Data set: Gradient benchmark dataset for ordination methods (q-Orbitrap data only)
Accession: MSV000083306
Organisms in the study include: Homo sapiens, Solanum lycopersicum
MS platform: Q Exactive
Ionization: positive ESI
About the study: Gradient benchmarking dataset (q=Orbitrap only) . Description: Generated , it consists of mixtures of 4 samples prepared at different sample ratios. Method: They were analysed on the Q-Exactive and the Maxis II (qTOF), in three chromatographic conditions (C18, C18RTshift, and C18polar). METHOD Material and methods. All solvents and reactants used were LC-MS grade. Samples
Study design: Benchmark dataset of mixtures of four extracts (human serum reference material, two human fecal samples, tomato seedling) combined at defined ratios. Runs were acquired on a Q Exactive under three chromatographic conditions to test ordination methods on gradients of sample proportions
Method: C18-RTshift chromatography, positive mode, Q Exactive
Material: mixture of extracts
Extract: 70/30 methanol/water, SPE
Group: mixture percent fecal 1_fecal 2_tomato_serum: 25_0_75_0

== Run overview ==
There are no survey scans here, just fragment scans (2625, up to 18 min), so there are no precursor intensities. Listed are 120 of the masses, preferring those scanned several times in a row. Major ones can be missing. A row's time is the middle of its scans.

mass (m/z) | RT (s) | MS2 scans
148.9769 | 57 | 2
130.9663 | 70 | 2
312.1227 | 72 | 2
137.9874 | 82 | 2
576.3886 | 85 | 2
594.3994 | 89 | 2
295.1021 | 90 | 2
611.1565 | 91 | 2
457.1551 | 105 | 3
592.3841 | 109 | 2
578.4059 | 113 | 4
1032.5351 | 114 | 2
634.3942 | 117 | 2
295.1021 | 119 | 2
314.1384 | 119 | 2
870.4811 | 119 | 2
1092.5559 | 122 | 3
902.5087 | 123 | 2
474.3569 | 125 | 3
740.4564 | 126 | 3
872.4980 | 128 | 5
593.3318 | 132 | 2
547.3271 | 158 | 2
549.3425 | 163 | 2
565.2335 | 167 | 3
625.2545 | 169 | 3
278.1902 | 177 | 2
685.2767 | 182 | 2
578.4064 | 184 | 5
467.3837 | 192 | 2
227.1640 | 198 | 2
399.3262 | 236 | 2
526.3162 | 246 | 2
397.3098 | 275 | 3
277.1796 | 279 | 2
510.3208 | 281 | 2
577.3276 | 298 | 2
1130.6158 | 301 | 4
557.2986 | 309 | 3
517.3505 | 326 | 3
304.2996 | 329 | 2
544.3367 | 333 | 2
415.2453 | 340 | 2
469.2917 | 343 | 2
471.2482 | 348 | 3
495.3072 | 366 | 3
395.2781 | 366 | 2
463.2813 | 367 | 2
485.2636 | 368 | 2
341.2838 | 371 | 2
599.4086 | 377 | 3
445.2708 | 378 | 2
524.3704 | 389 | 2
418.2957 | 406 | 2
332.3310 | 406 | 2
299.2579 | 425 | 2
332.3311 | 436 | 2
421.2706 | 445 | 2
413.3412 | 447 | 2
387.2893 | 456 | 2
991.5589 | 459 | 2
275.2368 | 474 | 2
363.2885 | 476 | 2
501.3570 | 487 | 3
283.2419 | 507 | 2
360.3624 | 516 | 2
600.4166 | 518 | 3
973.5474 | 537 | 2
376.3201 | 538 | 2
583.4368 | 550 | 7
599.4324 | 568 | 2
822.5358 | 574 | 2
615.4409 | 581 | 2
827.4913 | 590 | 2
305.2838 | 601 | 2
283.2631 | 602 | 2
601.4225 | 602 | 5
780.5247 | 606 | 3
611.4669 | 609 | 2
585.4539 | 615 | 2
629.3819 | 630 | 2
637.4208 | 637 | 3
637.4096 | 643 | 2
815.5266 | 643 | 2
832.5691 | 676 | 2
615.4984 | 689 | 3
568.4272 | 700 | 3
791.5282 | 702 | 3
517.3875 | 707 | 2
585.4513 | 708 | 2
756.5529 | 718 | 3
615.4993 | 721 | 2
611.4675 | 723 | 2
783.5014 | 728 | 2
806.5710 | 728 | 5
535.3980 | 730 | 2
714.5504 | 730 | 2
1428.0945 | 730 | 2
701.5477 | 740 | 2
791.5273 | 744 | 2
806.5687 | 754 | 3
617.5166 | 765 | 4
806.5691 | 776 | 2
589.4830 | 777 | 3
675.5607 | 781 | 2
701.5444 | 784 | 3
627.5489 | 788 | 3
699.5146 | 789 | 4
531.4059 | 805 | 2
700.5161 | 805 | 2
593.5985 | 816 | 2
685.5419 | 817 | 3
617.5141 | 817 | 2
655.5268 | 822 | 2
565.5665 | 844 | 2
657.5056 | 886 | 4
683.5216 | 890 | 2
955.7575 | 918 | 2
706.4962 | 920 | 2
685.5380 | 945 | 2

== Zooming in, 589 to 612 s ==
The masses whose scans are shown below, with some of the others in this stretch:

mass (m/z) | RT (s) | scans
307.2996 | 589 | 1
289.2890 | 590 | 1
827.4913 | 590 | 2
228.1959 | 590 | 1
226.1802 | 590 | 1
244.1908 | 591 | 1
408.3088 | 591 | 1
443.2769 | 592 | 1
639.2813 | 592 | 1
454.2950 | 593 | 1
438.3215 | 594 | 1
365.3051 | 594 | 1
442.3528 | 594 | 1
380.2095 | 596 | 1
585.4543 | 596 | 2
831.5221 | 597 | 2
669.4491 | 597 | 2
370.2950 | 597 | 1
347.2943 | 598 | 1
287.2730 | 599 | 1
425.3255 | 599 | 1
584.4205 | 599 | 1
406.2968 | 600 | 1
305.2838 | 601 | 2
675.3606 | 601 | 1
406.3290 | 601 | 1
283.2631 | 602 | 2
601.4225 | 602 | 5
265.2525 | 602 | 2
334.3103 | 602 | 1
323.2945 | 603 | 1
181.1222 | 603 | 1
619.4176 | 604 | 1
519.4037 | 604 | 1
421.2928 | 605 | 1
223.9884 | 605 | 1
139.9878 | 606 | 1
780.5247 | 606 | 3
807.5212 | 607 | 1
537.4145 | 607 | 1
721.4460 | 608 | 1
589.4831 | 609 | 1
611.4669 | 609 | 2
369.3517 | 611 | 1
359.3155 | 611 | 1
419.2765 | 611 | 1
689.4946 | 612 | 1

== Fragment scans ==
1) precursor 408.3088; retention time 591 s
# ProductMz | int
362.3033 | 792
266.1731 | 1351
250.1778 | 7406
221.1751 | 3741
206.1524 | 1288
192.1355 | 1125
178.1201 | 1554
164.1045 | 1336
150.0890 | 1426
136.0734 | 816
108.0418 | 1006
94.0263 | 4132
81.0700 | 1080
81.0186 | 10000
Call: By mass alone: 81.0700 C6H9+.

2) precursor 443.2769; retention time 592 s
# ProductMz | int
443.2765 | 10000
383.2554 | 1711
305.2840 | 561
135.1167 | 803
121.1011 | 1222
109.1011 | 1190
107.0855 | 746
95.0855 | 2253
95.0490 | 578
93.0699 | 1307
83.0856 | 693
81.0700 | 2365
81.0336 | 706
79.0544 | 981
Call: C25H40NaO5+; most likely C25H40O5 as [M+Na]+. No structure assigned.
Fragment ions:
  443.2765 C25H40NaO5+ (precursor)
  383.2554 C23H36NaO3+ loss of C2H4O2
  305.2840 C21H37O+ loss of C4H3NaO4
  109.1011 C8H13+
  107.0855 C8H11+
  95.0855 C7H11+
  95.0490 C6H7O+
  93.0699 C7H9+
  83.0856 C6H11+
  81.0700 C6H9+
  81.0336 C5H5O+
  79.0544 C6H7+

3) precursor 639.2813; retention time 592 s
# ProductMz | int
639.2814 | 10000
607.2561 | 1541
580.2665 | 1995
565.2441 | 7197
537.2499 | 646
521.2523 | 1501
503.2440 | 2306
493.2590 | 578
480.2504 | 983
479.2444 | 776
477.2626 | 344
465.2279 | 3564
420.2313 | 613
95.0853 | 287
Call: Ion formula probably C36H39N4O7+.
Fragment ions:
  639.2814 C36H39N4O7+ (precursor)
  607.2561 C35H35N4O6+ loss of CH4O
  580.2665 C34H36N4O5+•
  565.2441 C33H33N4O5+ loss of C3H6O2
  537.2499 C32H33N4O4+ loss of C4H6O3
  479.2444 C30H31N4O2+ loss of C6H8O5
  420.2313 C30H30NO+

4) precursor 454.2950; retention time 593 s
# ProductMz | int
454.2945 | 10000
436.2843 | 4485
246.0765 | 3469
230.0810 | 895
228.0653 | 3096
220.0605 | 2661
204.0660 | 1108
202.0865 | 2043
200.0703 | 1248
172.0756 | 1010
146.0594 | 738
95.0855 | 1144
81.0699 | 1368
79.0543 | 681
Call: Ion formula C28H40NO4+; adduct and structure open. Class: Prenol lipids.
Fragment ions:
  454.2945 C28H40NO4+ (precursor)
  436.2843 C28H38NO3+ loss of H2O
  246.0765 C13H12NO4+
  230.0810 C13H12NO3+
  228.0653 C13H10NO3+
  220.0605 C11H10NO4+
  204.0660 C11H10NO3+
  202.0865 C12H12NO2+
  200.0703 C12H10NO2+
  172.0756 C11H10NO+
  146.0594 C9H8NO+
  95.0855 C7H11+
  81.0699 C6H9+
  79.0543 C6H7+

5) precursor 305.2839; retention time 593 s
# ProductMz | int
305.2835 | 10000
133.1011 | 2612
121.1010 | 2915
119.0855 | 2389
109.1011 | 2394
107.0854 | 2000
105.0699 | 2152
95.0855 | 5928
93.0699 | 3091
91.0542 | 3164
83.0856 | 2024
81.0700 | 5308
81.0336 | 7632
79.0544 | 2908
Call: Ion formula C21H37O+; adduct and structure open.
Fragment ions:
  305.2835 C21H37O+ (precursor)
  119.0855 C9H11+ loss of C12H26O
  109.1011 C8H13+ loss of C13H24O
  107.0854 C8H11+ loss of C13H26O
  105.0699 C8H9+
  95.0855 C7H11+
  93.0699 C7H9+
  91.0542 C7H7+
  83.0856 C6H11+
  81.0700 C6H9+
  81.0336 C5H5O+
  79.0544 C6H7+

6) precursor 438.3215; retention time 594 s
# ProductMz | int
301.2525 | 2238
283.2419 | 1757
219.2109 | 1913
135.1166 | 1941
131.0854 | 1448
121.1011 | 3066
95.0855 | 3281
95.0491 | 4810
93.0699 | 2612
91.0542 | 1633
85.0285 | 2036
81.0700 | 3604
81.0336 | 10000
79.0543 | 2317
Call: Comes out with scan 2, and the two masses fit one molecule, C25H40O5, as [M+Na]+ there and [M+NH4]+ here. That would make the ion C25H44NO5+.
Fragment ions:
  301.2525 C21H33O+ loss of C4H11NO4
  219.2109 C16H27+
  131.0854 C10H11+
  95.0855 C7H11+
  95.0491 C6H7O+
  93.0699 C7H9+
  91.0542 C7H7+
  85.0285 C4H5O2+
  81.0700 C6H9+
  81.0336 C5H5O+
  79.0543 C6H7+

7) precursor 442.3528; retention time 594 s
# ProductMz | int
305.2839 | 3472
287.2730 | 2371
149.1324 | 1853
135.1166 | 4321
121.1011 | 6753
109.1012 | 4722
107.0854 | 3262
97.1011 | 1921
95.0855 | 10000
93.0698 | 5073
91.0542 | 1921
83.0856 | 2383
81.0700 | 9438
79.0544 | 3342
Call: Ion formula C25H48NO5+; adduct and structure open.
Fragment ions:
  305.2839 C21H37O+ loss of C4H11NO4
  149.1324 C11H17+
  109.1012 C8H13+
  107.0854 C8H11+
  97.1011 C7H13+
  95.0855 C7H11+
  93.0698 C7H9+
  91.0542 C7H7+
  83.0856 C6H11+
  81.0700 C6H9+
  79.0544 C6H7+

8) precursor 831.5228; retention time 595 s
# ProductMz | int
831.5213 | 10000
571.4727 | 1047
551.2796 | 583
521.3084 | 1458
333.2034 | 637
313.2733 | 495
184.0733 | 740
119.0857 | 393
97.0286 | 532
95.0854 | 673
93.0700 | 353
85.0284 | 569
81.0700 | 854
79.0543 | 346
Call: By mass alone: 119.0857 C9H11+, 97.0286 C5H5O2+, 95.0854 C7H11+, 93.0700 C7H9+, 85.0284 C4H5O2+, 81.0700 C6H9+, 79.0543 C6H7+.

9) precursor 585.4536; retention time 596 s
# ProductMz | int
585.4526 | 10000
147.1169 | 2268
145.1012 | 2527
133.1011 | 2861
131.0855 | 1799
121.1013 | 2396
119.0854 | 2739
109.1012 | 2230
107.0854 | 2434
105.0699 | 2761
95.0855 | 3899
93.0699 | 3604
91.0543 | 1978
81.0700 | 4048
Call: Ion formula probably C37H61O5+.
Fragment ions:
  585.4526 C37H61O5+ (precursor)
  145.1012 C11H13+
  131.0855 C10H11+
  119.0854 C9H11+
  109.1012 C8H13+
  107.0854 C8H11+
  105.0699 C8H9+
  95.0855 C7H11+
  93.0699 C7H9+
  91.0543 C7H7+
  81.0700 C6H9+

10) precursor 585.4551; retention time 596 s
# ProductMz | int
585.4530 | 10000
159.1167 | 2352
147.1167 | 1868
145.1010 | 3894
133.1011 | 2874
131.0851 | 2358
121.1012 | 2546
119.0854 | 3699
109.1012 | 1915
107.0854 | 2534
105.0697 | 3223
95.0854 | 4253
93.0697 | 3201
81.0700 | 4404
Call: Tentative formulas, best first: C34H65O5S+, score 0.09. By mass alone: 159.1167 C12H15+, 145.1010 C11H13+, 131.0851 C10H11+, 119.0854 C9H11+, 109.1012 C8H13+, 107.0854 C8H11+, 105.0697 C8H9+, 95.0854 C7H11+, 93.0697 C7H9+, 81.0700 C6H9+.

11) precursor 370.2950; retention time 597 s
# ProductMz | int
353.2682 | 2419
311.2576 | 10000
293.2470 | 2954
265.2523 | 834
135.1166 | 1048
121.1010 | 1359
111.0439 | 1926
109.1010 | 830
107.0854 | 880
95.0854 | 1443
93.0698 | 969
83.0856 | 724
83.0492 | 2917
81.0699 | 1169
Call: C21H40NO4+; most likely C21H36O4 as [M+NH4]+. No structure assigned.
Fragment ions:
  353.2682 C21H37O4+ loss of NH3
  311.2576 C19H35O3+ loss of C2H5NO
  293.2470 C19H33O2+ loss of C2H7NO2
  265.2523 C18H33O+ loss of C3H7NO3
  111.0439 C6H7O2+
  109.1010 C8H13+
  107.0854 C8H11+
  95.0854 C7H11+
  93.0698 C7H9+
  83.0856 C6H11+
  83.0492 C5H7O+
  81.0699 C6H9+

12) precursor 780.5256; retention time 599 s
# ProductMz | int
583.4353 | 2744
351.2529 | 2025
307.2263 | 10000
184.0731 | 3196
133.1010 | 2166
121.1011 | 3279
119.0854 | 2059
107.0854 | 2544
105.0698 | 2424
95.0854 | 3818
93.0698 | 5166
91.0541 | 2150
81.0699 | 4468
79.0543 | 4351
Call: By mass alone: 119.0854 C9H11+, 107.0854 C8H11+, 105.0698 C8H9+, 95.0854 C7H11+, 93.0698 C7H9+, 91.0541 C7H7+, 81.0699 C6H9+, 79.0543 C6H7+.

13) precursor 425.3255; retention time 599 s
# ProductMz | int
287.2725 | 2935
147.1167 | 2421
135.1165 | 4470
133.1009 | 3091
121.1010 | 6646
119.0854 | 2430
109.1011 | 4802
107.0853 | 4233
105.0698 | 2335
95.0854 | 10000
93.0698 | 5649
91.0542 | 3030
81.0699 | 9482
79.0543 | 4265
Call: Ion formula probably C25H45O5+. Another ion of the same compound would help confirm this.
Fragment ions:
  287.2725 C21H35+ loss of C4H10O5
  119.0854 C9H11+
  109.1011 C8H13+
  107.0853 C8H11+
  105.0698 C8H9+
  95.0854 C7H11+
  93.0698 C7H9+
  91.0542 C7H7+
  81.0699 C6H9+
  79.0543 C6H7+

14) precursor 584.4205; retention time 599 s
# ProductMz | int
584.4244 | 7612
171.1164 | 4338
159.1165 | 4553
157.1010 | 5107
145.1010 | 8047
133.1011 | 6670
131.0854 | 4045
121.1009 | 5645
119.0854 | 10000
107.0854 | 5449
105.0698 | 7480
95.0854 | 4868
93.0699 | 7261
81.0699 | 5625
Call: Tentative formulas, best first: C38H54N3O2+, score 0.40. By mass alone: 171.1164 C13H15+, 159.1165 C12H15+, 157.1010 C12H13+, 145.1010 C11H13+, 131.0854 C10H11+, 119.0854 C9H11+, 107.0854 C8H11+, 105.0698 C8H9+, 95.0854 C7H11+, 93.0699 C7H9+, 81.0699 C6H9+.

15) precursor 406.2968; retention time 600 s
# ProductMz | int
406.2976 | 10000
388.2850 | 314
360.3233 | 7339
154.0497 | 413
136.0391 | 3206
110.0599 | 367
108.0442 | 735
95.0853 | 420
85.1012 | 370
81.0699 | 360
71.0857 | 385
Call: By mass alone: 154.0497 C7H8NO3+, 108.0442 C6H6NO+, 95.0853 C7H11+, 85.1012 C6H13+, 71.0857 C5H11+.

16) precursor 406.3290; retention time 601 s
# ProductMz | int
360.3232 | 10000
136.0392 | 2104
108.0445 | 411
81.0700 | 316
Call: Ion formula probably C23H45NNaO3+. Another ion of the same compound would help confirm this.
Fragment ions:
  360.3232 C22H43NNaO+ loss of CH2O2
  108.0445 C6H6NO+

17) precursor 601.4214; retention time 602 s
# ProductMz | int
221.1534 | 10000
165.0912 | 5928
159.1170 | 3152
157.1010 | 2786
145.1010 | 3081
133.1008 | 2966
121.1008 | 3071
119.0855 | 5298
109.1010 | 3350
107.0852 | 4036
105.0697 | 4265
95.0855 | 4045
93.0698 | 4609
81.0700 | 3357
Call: Tentative formulas, best first: C33H62O7P+, score 0.29; C35H57N2O6+, score 0.28. By mass alone: 165.0912 C10H13O2+, 159.1170 C12H15+, 157.1010 C12H13+, 145.1010 C11H13+, 119.0855 C9H11+, 109.1010 C8H13+, 107.0852 C8H11+, 105.0697 C8H9+, 95.0855 C7H11+, 93.0698 C7H9+, 81.0700 C6H9+.

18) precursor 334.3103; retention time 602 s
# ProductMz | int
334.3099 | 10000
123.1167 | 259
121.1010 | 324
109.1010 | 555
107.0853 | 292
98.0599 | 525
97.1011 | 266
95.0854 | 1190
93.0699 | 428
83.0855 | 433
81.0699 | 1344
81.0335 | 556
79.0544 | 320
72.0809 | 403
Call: Ion formula C22H40NO+; adduct and structure open.
Fragment ions:
  334.3099 C22H40NO+ (precursor)
  109.1010 C8H13+
  107.0853 C8H11+
  98.0599 C5H8NO+
  97.1011 C7H13+
  95.0854 C7H11+
  93.0699 C7H9+
  83.0855 C6H11+
  81.0699 C6H9+
  81.0335 C5H5O+
  79.0544 C6H7+
  72.0809 C4H10N+

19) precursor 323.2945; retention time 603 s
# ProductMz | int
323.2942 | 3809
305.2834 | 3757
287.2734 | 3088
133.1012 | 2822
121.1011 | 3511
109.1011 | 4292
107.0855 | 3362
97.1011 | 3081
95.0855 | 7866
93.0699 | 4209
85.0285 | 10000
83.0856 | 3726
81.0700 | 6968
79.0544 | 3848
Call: Ion formula C21H39O2+; adduct and structure open.
Fragment ions:
  323.2942 C21H39O2+ (precursor)
  305.2834 C21H37O+ loss of H2O
  287.2734 C21H35+ loss of 2 H2O
  109.1011 C8H13+
  107.0855 C8H11+
  97.1011 C7H13+
  95.0855 C7H11+
  93.0699 C7H9+
  85.0285 C4H5O2+
  83.0856 C6H11+
  81.0700 C6H9+
  79.0544 C6H7+

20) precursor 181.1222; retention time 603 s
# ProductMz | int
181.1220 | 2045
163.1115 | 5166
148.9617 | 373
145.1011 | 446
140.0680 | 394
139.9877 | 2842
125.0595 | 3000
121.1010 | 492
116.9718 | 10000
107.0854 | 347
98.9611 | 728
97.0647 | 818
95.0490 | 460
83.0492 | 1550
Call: C11H17O2+; most likely C11H16O2 as [M+H]+. No structure assigned. Much of the strong signal is not assigned to this ion.

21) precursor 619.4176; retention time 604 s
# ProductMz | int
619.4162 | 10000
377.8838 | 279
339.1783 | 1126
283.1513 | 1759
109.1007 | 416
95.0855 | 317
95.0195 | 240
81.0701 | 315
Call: Ion formula probably C34H60NaO8+.
Fragment ions:
  619.4162 C34H60NaO8+ (precursor)
  339.1783 C16H28NaO6+
  283.1513 C13H24NaO5+
  109.1007 C8H13+
  95.0855 C7H11+
  81.0701 C6H9+

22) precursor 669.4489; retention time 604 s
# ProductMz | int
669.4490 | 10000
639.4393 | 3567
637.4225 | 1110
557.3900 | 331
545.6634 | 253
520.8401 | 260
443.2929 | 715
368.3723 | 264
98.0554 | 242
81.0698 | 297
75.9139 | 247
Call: Tentative formulas, best first: C37H66O8P+, score 0.65. The first would be C37H65O8P as [M+H]+. Assuming C37H66O8P+: peaks explained: 639.4393 C36H64O7P+, 637.4225 C36H62O7P+, 443.2929 C24H44O5P+, 81.0698 C6H9+. Precursor loses CH2O to 639.4393, CH4O to 637.4225.

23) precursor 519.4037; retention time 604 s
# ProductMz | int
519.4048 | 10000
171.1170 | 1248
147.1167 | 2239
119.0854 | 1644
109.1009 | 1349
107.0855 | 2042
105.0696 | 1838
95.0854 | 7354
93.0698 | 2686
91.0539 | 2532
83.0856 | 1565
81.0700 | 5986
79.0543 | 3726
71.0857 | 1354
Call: Ion formula probably C32H55O5+.
Fragment ions:
  519.4048 C32H55O5+ (precursor)
  171.1170 C13H15+
  119.0854 C9H11+
  109.1009 C8H13+
  107.0855 C8H11+
  105.0696 C8H9+
  95.0854 C7H11+
  93.0698 C7H9+
  91.0539 C7H7+
  83.0856 C6H11+
  81.0700 C6H9+
  79.0543 C6H7+
  71.0857 C5H11+

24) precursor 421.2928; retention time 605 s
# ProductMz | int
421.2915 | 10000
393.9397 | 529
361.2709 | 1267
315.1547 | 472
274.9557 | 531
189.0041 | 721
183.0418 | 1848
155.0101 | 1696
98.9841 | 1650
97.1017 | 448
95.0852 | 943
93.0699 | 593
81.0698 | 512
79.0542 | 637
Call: Precursor loses C2H4O2 to 361.2709. By mass alone: 95.0852 C7H11+, 93.0699 C7H9+, 81.0698 C6H9+, 79.0542 C6H7+.

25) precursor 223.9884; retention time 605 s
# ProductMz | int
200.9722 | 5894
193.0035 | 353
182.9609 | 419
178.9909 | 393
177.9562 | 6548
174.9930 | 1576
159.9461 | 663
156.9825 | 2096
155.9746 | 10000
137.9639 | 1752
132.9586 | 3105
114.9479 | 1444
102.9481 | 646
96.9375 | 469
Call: Likely inorganic or metal-containing ion.

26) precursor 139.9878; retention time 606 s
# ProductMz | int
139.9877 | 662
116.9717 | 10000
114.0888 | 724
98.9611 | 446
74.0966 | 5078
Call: Likely inorganic or metal-containing ion.

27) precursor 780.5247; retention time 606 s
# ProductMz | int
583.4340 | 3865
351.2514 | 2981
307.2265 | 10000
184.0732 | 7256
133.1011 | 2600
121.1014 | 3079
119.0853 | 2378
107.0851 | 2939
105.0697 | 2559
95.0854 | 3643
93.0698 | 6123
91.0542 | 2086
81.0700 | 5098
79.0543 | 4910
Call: By mass alone: 119.0853 C9H11+, 107.0851 C8H11+, 105.0697 C8H9+, 95.0854 C7H11+, 93.0698 C7H9+, 91.0542 C7H7+, 81.0700 C6H9+, 79.0543 C6H7+.

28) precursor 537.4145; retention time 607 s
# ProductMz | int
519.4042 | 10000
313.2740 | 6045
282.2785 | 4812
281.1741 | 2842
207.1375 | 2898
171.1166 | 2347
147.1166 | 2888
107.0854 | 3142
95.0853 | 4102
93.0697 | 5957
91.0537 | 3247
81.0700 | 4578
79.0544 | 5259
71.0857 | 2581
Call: Ion formula probably C32H57O6+.
Fragment ions:
  519.4042 C32H55O5+ loss of H2O
  313.2740 C19H37O3+
  281.1741 C16H25O4+
  207.1375 C13H19O2+
  171.1166 C13H15+
  107.0854 C8H11+
  95.0853 C7H11+
  93.0697 C7H9+
  91.0537 C7H7+
  81.0700 C6H9+
  79.0544 C6H7+
  71.0857 C5H11+

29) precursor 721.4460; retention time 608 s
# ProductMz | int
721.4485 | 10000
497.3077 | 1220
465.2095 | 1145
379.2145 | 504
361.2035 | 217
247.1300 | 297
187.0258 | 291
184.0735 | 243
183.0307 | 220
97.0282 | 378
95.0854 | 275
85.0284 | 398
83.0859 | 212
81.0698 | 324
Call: By mass alone: 97.0282 C5H5O2+, 95.0854 C7H11+, 85.0284 C4H5O2+, 83.0859 C6H11+, 81.0698 C6H9+.

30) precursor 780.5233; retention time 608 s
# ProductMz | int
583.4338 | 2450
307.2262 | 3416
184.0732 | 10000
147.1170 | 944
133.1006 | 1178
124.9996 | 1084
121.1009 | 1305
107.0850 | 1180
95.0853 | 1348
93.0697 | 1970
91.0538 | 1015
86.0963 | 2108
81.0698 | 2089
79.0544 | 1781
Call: By mass alone: 107.0850 C8H11+, 95.0853 C7H11+, 93.0697 C7H9+, 91.0538 C7H7+, 86.0963 C5H12N+, 81.0698 C6H9+, 79.0544 C6H7+.

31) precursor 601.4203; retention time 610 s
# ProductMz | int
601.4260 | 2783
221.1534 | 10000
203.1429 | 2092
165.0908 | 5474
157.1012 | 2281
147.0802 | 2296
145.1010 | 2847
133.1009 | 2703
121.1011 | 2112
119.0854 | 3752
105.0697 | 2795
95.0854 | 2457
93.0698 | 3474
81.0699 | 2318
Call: Tentative formulas, best first: C35H57N2O6+, score 0.61. Assuming C35H57N2O6+: assigned product ions: 221.1534 C14H21O2+, 203.1429 C14H19O+, 165.0908 C10H13O2+, 157.1012 C12H13+, 147.0802 C10H11O+, 145.1010 C11H13+, 119.0854 C9H11+, 105.0697 C8H9+, 95.0854 C7H11+, 93.0698 C7H9+, 81.0699 C6H9+.

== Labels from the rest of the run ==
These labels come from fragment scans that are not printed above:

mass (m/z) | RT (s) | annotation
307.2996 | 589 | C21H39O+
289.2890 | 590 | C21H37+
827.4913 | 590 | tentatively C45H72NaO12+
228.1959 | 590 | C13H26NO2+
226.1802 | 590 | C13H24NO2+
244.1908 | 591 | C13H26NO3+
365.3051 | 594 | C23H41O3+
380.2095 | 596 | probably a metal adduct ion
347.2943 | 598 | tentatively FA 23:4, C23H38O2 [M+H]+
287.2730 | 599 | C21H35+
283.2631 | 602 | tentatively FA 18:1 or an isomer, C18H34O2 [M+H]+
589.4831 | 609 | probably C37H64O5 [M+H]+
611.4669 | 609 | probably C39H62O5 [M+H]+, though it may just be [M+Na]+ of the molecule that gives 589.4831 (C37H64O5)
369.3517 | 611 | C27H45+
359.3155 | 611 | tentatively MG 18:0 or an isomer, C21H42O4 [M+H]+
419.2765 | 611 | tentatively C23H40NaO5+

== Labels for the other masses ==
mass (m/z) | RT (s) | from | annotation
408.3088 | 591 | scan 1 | unlabelled
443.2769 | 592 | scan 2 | probably C25H40O5 [M+Na]+
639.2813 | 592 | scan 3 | tentatively C36H39N4O7+
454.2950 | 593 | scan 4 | C28H40NO4+
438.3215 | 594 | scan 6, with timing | probably [M+NH4]+ of the molecule that gives 443.2769 (C25H40O5)
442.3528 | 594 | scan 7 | C25H48NO5+
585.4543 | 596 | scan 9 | tentatively C37H61O5+
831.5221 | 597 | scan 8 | unlabelled
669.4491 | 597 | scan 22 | unlabelled
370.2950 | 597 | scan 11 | probably C21H36O4 [M+NH4]+
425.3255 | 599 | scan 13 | tentatively C25H45O5+
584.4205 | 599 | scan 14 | unlabelled
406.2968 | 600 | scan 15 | unlabelled
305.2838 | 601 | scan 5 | C21H37O+
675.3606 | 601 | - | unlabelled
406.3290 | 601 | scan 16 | tentatively C23H45NNaO3+
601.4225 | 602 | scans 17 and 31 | unlabelled
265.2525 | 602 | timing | probably [M+H-H2O]+ of the molecule that gives 283.2631 (tentatively FA 18:1 or an isomer)
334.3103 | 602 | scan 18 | C22H40NO+
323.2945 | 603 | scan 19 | C21H39O2+
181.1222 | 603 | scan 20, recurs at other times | probably C11H16O2 [M+H]+ (the spectrum may be mixed) (perhaps background, or a peak's tail)
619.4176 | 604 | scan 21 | tentatively C34H60NaO8+
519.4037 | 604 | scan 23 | tentatively C32H55O5+
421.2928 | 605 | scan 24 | unlabelled
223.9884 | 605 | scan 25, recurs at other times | probably an inorganic or metal-containing ion (perhaps background, or a peak's tail)
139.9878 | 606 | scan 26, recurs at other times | probably an inorganic or metal-containing ion (perhaps background, or a peak's tail)
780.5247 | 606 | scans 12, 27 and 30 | unlabelled
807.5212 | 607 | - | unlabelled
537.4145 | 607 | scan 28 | tentatively C32H57O6+
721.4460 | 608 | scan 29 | unlabelled
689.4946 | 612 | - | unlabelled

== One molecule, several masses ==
- At 592 s, 2 masses probably come from one molecule, C25H40O5: 443.2769 [M+Na]+ and 438.3215 [M+NH4]+.
- At 602 s, 2 masses probably come from one molecule, tentatively FA 18:1 or an isomer (C18H34O2): 283.2631 [M+H]+ and 265.2525 [M+H-H2O]+.